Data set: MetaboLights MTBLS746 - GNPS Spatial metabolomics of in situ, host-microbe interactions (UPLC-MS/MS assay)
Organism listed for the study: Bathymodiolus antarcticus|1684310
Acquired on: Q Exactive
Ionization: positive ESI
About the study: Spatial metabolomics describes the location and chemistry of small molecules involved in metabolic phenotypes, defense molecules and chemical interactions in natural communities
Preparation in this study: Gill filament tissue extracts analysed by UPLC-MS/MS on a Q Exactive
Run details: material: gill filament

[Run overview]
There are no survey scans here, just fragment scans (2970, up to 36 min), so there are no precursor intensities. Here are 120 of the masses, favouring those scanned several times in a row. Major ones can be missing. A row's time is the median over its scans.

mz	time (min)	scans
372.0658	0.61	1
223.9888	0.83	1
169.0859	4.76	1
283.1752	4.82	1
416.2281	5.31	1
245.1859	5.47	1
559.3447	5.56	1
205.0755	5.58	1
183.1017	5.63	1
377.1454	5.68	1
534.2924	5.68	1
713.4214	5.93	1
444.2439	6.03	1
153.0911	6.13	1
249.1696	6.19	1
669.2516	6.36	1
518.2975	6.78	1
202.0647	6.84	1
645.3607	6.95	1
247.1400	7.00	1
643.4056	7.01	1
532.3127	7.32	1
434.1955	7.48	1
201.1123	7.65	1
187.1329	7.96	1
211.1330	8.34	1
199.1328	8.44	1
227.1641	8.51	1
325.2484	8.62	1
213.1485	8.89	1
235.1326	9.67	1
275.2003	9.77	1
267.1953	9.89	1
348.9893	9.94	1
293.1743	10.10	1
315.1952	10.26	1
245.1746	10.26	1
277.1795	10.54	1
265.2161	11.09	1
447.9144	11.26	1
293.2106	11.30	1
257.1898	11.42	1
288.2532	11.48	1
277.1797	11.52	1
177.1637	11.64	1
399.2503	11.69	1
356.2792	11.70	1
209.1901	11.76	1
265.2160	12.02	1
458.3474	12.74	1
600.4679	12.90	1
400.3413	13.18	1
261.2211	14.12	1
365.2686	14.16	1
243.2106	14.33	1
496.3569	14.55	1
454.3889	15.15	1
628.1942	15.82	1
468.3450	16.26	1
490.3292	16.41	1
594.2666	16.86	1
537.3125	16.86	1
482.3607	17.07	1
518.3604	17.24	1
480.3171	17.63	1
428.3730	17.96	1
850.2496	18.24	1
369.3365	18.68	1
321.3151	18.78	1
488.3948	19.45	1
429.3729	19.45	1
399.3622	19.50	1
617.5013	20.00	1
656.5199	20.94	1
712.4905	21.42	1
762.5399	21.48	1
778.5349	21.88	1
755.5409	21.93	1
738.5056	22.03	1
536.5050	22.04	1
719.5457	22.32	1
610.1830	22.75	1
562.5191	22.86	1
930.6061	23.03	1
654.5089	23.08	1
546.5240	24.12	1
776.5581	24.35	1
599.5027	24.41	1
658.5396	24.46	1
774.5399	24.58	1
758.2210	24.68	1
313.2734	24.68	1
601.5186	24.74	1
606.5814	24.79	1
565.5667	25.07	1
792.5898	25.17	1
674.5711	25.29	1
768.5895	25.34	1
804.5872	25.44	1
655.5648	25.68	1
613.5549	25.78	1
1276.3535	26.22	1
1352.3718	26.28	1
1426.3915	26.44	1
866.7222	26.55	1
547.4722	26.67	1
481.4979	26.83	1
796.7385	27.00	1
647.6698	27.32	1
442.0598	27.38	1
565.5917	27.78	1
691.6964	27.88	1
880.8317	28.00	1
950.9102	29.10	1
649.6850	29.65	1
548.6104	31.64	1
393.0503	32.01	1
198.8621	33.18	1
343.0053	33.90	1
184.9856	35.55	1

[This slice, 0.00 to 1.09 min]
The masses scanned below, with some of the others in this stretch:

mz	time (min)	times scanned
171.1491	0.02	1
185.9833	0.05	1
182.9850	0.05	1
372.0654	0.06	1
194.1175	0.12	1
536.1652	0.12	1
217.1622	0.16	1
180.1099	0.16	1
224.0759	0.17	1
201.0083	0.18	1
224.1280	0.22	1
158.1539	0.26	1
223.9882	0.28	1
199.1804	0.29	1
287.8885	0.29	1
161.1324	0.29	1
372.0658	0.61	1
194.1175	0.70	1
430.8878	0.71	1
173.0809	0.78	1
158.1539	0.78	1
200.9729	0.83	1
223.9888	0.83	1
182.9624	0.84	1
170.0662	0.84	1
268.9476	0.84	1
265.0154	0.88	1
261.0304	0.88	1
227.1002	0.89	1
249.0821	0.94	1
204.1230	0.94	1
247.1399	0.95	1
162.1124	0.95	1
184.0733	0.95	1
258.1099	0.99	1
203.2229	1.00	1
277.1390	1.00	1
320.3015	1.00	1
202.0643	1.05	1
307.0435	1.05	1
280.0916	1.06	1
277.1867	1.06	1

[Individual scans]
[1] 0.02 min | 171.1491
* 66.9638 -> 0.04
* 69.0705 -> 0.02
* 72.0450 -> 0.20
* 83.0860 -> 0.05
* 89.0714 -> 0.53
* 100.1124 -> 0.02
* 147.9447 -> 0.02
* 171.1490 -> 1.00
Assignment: C9H19N2O+; most likely C9H18N2O as [M+H]+. No structure assigned.
Peaks: 171.1490 C9H19N2O+ precursor | 100.1124 C6H14N+ loss of C3H5NO | 89.0714 C3H9N2O+ loss of C6H10 | 83.0860 C6H11+ loss of C3H8N2O | 72.0450 C3H6NO+ loss of C6H13N
Structure candidates for C9H18N2O [M+H]+, most likely first: 3-Cyclohexyl-1,1-dimethylurea, CN(C)C(=O)NC1CCCCC1 14% | not listed 86%

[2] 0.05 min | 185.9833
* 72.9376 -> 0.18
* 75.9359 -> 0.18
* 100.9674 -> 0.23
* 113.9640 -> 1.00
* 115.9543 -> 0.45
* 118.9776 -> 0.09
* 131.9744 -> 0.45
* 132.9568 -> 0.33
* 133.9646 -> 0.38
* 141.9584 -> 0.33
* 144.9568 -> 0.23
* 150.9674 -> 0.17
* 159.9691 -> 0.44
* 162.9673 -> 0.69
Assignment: Reads as inorganic or metal-containing ion.

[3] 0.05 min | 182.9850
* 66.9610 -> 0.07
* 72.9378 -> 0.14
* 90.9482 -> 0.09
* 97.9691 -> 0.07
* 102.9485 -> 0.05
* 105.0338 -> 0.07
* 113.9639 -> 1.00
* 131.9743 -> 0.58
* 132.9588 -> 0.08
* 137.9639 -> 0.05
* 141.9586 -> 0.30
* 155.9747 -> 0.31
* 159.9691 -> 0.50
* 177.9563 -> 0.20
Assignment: Reads as inorganic or metal-containing ion.

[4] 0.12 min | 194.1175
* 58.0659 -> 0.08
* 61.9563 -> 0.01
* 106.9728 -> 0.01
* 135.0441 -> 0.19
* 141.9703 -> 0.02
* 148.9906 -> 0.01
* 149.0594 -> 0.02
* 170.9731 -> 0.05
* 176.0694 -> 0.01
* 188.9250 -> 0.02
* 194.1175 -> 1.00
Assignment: Best ion formula, uncertain: C11H16NO2+. The call may need more than this one scan.
Peaks: 194.1175 C11H16NO2+ precursor | 149.0594 C9H9O2+ loss of C2H7N | 135.0441 C8H7O2+ loss of C3H9N | 58.0659 C3H8N+ loss of C8H8O2
Structure candidates for C11H15NO2 [M+H]+, most likely first: Butyl 4-aminobenzoate, CCCCOC(=O)c1ccc(N)cc1 19% | not listed 81%

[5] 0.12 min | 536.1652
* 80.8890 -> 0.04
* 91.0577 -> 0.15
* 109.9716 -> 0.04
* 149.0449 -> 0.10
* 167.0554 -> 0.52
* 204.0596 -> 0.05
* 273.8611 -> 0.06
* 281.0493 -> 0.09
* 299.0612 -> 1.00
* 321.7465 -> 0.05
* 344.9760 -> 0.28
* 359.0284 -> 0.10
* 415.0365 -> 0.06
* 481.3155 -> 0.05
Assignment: Reads as siloxane background ion.

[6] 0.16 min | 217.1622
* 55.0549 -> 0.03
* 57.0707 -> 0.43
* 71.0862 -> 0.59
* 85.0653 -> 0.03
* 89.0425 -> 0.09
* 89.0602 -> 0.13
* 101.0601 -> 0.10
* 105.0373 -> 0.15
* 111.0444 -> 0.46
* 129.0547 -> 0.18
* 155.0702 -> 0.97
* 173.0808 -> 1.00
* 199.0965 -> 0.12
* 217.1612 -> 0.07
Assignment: Small ions: 71.0862 C5H11+.

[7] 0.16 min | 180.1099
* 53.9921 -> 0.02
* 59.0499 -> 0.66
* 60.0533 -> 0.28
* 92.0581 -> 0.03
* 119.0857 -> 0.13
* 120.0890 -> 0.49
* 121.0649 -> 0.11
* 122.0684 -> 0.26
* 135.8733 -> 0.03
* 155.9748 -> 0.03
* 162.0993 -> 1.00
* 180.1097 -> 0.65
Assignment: Composition C11H15O2+; not identified further. What was isolated is the M+1 isotope of that ion.

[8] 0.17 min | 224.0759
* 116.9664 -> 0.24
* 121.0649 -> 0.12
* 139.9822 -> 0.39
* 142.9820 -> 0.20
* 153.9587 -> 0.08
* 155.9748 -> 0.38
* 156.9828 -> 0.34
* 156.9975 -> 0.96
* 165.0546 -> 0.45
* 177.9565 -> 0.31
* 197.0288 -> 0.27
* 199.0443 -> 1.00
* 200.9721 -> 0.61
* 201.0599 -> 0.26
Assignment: Small ions: 121.0649 C8H9O+.

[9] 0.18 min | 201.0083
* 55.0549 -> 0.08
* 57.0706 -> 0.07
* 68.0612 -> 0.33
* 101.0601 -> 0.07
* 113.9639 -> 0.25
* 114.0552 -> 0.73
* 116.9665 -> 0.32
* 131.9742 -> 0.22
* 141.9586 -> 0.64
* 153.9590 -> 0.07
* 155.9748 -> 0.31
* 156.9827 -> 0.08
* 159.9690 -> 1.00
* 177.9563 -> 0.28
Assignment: Reads as inorganic or metal-containing ion.

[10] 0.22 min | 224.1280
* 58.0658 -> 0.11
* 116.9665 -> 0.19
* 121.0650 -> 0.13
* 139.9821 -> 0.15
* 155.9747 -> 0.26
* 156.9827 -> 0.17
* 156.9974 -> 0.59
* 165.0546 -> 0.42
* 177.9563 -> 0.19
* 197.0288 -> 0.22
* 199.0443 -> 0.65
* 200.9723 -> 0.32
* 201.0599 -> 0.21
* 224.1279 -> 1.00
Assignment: Best ion formula, uncertain: C12H18NO3+. The call may need more than this one scan. Some main peaks are unassigned, so the spectrum may be mixed.

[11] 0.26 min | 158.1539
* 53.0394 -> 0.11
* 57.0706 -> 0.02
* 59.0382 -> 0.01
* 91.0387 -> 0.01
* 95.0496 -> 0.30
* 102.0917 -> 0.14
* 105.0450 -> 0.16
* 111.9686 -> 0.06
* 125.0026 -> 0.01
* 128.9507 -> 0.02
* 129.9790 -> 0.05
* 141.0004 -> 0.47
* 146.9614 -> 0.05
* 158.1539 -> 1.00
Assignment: C9H20NO+; most likely C9H19NO as [M+H]+. No structure assigned.

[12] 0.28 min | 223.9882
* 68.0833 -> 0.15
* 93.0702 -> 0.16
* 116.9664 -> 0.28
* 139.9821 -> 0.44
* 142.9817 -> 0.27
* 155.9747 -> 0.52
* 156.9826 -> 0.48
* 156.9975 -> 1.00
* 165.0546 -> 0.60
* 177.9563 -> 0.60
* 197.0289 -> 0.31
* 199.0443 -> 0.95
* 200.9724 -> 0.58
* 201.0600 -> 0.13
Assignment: No annotation.

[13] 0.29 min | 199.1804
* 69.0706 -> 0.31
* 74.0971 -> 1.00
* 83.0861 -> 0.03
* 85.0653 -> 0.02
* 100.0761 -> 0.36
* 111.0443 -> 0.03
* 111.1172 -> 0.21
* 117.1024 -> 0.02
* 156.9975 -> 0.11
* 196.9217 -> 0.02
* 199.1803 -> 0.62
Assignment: C11H23N2O+; most likely C11H22N2O as [M+H]+. No structure assigned. Likely class: Organic carbonic acids and derivatives.
Peaks: 199.1803 C11H23N2O+ precursor | 111.1172 C8H15+ loss of C3H8N2O | 100.0761 C5H10NO+ loss of C6H13N | 74.0971 C4H12N+ loss of C7H11NO | 69.0706 C5H9+ loss of C6H14N2O
Structure candidates for C11H22N2O [M+H]+, most likely first: 3-cyclohexyl-1,1-diethylurea, CCN(CC)C(=O)NC1CCCCC1 11% | not listed 89%

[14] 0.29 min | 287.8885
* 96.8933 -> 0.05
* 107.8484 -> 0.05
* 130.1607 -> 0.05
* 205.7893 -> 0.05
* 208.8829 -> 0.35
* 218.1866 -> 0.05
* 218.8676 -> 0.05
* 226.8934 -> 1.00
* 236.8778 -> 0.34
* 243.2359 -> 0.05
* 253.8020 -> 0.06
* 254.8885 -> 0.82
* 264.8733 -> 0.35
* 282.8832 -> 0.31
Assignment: Reads as inorganic or metal-containing ion.

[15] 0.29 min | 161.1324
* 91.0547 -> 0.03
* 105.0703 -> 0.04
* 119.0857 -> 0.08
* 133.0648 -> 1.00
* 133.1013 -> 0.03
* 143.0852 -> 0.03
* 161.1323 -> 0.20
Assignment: Composition C12H17+; not identified further.

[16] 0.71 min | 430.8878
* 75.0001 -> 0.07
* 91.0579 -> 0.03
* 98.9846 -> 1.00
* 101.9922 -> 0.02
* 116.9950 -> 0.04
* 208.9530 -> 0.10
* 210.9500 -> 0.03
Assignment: Reads as inorganic or metal-containing ion.

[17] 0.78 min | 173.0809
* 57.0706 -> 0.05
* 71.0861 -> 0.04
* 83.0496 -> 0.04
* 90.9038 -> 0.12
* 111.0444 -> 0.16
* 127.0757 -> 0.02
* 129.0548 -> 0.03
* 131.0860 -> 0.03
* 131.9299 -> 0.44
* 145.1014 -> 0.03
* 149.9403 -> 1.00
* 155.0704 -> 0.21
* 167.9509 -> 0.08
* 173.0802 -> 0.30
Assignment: Neutral losses: H2O to 155.0704. Small ions: 155.0704 C8H11O3+, 111.0444 C6H7O2+.

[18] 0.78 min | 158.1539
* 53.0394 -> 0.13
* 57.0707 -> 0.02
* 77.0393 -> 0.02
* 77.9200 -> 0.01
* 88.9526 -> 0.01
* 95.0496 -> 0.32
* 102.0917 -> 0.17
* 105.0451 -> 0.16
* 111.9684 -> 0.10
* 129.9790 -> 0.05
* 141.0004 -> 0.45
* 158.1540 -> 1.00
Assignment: C9H20NO+; most likely C9H19NO as [M+H]+. No structure assigned.

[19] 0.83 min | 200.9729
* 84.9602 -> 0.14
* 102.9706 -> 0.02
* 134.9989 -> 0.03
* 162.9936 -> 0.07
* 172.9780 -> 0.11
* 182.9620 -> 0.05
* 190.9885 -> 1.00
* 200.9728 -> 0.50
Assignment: Likely calcium adduct ion: CaC8H3NO3+.

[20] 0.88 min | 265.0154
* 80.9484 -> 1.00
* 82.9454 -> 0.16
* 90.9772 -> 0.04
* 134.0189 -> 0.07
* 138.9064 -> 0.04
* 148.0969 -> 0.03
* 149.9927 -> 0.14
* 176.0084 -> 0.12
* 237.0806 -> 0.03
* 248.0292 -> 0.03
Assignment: Reads as inorganic or metal-containing ion.

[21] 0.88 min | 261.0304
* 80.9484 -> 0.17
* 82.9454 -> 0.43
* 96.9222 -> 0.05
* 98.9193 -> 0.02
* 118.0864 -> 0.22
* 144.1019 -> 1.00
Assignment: Unassigned.

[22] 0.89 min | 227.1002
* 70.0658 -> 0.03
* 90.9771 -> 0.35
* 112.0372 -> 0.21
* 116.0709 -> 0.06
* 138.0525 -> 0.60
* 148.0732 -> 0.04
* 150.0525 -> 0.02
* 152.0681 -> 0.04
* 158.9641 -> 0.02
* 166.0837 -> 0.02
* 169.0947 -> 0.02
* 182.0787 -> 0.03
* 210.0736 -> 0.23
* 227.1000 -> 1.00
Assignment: Neutral losses: NH3 to 210.0736. Small ions: 116.0709 C5H10NO2+.

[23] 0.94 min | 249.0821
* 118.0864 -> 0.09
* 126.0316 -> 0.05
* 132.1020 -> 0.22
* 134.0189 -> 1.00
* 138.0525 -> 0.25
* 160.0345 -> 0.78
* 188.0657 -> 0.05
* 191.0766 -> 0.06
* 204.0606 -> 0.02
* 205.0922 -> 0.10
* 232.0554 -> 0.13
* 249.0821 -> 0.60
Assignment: Formula candidates: C9H18N2O2PS+, score 0.10. Neutral losses: NH3 to 232.0554.

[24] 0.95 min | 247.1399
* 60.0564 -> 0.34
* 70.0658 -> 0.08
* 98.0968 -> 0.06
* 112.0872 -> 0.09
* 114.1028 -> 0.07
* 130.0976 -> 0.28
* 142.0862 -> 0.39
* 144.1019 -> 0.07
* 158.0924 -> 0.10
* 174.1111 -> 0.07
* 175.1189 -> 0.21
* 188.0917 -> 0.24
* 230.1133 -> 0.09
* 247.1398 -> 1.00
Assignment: C9H19N4O4+; most likely C9H18N4O4 as [M+H]+. No structure assigned. Likely class: Carboxylic acids and derivatives.
Peaks: 247.1398 C9H19N4O4+ precursor | 230.1133 C9H16N3O4+ loss of NH3 | 188.0917 C8H14NO4+ loss of CH5N3 | 175.1189 C6H15N4O2+ loss of C3H4O2 | 158.0924 C6H12N3O2+ loss of C3H7NO2 | 144.1019 C7H14NO2+ loss of C2H5N3O2 | 142.0862 C7H12NO2+ loss of C2H7N3O2 | 130.0976 C5H12N3O+ loss of C4H7NO3 | 114.1028 C5H12N3+ loss of C4H7NO4 | 112.0872 C5H10N3+ loss of C4H9NO4 | 98.0968 C6H12N+ loss of C3H7N3O4 | 70.0658 C4H8N+ loss of C5H11N3O4
Structure candidates for C9H18N4O4 [M+H]+, most likely first: Octopine, CC(NC(CCCNC(=N)N)C(=O)O)C(=O)O 27% | not listed 73%

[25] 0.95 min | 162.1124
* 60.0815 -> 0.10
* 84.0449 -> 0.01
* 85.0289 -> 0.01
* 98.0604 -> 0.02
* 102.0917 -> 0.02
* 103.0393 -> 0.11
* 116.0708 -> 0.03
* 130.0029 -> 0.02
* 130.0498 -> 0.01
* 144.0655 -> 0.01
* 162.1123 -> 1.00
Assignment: Composition C7H16NO3+; not identified further.
Peaks: 162.1123 C7H16NO3+ precursor | 116.0708 C5H10NO2+ loss of C2H6O | 103.0393 C4H7O3+ loss of C3H9N | 102.0917 C5H12NO+ loss of C2H4O2 | 98.0604 C5H8NO+ | 85.0289 C4H5O2+ | 84.0449 C4H6NO+ | 60.0815 C3H10N+ loss of C4H6O3

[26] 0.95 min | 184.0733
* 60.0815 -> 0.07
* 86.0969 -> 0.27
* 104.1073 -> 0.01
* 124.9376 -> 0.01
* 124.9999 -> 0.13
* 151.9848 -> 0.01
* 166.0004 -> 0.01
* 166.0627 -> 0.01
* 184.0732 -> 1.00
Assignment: Composition C5H15NO4P+; not identified further.
Peaks: 184.0732 C5H15NO4P+ precursor | 124.9999 C2H6O4P+ loss of C3H9N | 86.0969 C5H12N+ loss of H3PO4 | 60.0815 C3H10N+ loss of C2H5O4P

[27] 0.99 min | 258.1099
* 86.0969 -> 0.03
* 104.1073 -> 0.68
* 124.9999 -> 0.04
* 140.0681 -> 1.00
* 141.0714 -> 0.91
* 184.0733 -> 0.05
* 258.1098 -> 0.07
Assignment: Composition C8H21NO6P+; not identified further. Likely class: Glycerophospholipids.
Peaks: 258.1098 C8H21NO6P+ precursor | 184.0733 C5H15NO4P+ loss of C3H6O2 | 124.9999 C2H6O4P+ loss of C6H15NO2 | 104.1073 C5H14NO+ loss of C3H7O5P

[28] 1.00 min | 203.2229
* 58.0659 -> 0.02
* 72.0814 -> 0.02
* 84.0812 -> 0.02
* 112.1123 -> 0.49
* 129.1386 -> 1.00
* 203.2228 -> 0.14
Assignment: Composition C10H27N4+; not identified further. Likely class: Organonitrogen compounds.
Peaks: 203.2228 C10H27N4+ precursor | 129.1386 C7H17N2+ loss of C3H10N2

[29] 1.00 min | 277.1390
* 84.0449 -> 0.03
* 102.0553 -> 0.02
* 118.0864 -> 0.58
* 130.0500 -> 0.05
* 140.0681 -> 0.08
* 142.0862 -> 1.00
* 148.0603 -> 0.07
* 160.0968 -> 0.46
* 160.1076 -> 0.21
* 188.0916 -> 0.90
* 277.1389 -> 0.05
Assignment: Composition C11H21N2O6+; not identified further. Likely class: Carboxylic acids and derivatives.
Peaks: 277.1389 C11H21N2O6+ precursor | 188.0916 C8H14NO4+ loss of C3H7NO2 | 160.0968 C7H14NO3+ loss of C4H7NO3 | 148.0603 C5H10NO4+ loss of C6H11NO2 | 142.0862 C7H12NO2+ loss of C4H9NO4 | 130.0500 C5H8NO3+ loss of C6H13NO3 | 118.0864 C5H12NO2+ loss of C6H9NO4

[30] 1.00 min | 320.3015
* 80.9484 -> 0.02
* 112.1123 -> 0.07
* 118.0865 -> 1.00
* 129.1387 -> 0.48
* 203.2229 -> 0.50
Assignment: Small ions: 129.1387 C7H17N2+, 118.0865 C5H12NO2+, 112.1123 C7H14N+.

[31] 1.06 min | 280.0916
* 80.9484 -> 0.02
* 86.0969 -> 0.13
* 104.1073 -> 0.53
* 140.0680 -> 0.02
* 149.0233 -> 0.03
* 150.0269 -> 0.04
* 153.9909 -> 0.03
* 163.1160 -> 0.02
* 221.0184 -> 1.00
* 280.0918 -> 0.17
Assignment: Glycero-3-phosphocholine, C[N+](C)(C)CCOP(=O)([O-])OCC(O)CO; C8H20NO6P, [M+Na]+. No standard was run. Likely class: Glycerophospholipids.
Peaks: 280.0918 C8H20NNaO6P+ precursor | 221.0184 C5H11NaO6P+ loss of C3H9N | 104.1073 C5H14NO+ choline | 86.0969 C5H12N+ loss of C3H8NaO6P
Structure candidates for C8H20NO6P [M+Na]+, most likely first: Glycero-3-phosphocholine, C[N+](C)(C)CCOP(=O)([O-])OCC(O)CO 98% | not listed 2%

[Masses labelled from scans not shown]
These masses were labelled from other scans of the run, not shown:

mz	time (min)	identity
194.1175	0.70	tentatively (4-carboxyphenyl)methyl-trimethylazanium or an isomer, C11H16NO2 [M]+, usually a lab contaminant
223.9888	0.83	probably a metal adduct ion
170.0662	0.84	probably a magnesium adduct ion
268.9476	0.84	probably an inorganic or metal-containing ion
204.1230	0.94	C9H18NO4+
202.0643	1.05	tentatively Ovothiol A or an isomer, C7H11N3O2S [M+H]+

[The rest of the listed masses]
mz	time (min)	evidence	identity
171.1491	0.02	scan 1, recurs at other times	probably C9H18N2O [M+H]+ (perhaps background, or a peak's tail)
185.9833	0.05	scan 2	probably an inorganic or metal-containing ion
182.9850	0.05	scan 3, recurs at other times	probably an inorganic or metal-containing ion (perhaps background, or a peak's tail)
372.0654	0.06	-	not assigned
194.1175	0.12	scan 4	tentatively C11H16NO2+
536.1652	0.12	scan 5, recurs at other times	probably a siloxane background ion (perhaps background, or a peak's tail)
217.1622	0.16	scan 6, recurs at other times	not assigned (perhaps background, or a peak's tail)
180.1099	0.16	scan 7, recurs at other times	perhaps an isotope peak of C11H15O2+ (perhaps background, or a peak's tail)
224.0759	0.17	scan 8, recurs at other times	not assigned (perhaps background, or a peak's tail)
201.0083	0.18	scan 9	probably an inorganic or metal-containing ion
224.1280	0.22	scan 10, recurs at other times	tentatively C12H18NO3+ (the spectrum may be mixed) (perhaps background, or a peak's tail)
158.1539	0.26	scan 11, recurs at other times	probably C9H19NO [M+H]+ (perhaps background, or a peak's tail)
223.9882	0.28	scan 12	not assigned
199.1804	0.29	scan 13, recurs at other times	probably C11H22N2O [M+H]+ (perhaps background, or a peak's tail)
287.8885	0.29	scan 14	probably an inorganic or metal-containing ion
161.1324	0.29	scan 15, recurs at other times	probably C12H17+ (perhaps background, or a peak's tail)
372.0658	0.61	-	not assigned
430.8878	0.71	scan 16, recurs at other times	probably an inorganic or metal-containing ion (perhaps background, or a peak's tail)
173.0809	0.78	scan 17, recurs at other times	not assigned (perhaps background, or a peak's tail)
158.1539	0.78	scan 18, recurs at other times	probably C9H19NO [M+H]+ (perhaps background, or a peak's tail)
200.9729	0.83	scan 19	probably a calcium adduct ion
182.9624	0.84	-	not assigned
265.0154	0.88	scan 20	probably an inorganic or metal-containing ion
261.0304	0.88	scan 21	not assigned
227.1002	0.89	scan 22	not assigned
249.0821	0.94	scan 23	not assigned
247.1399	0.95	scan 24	probably C9H18N4O4 [M+H]+
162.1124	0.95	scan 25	C7H16NO3+
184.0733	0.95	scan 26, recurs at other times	C5H15NO4P+ (perhaps background, or a peak's tail)
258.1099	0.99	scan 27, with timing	probably [M+H]+ of the molecule that gives 280.0916 (Glycero-3-phosphocholine)
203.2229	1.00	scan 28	C10H27N4+
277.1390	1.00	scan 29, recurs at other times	C11H21N2O6+ (perhaps background, or a peak's tail)
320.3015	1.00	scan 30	not assigned
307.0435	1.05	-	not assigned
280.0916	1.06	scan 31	Glycero-3-phosphocholine, C8H20NO6P [M+Na]+
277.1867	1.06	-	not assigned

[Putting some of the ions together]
- At 1.06 min, 2 masses probably come from one molecule, Glycero-3-phosphocholine (C8H20NO6P): 280.0916 [M+Na]+ and 258.1099 [M+H]+.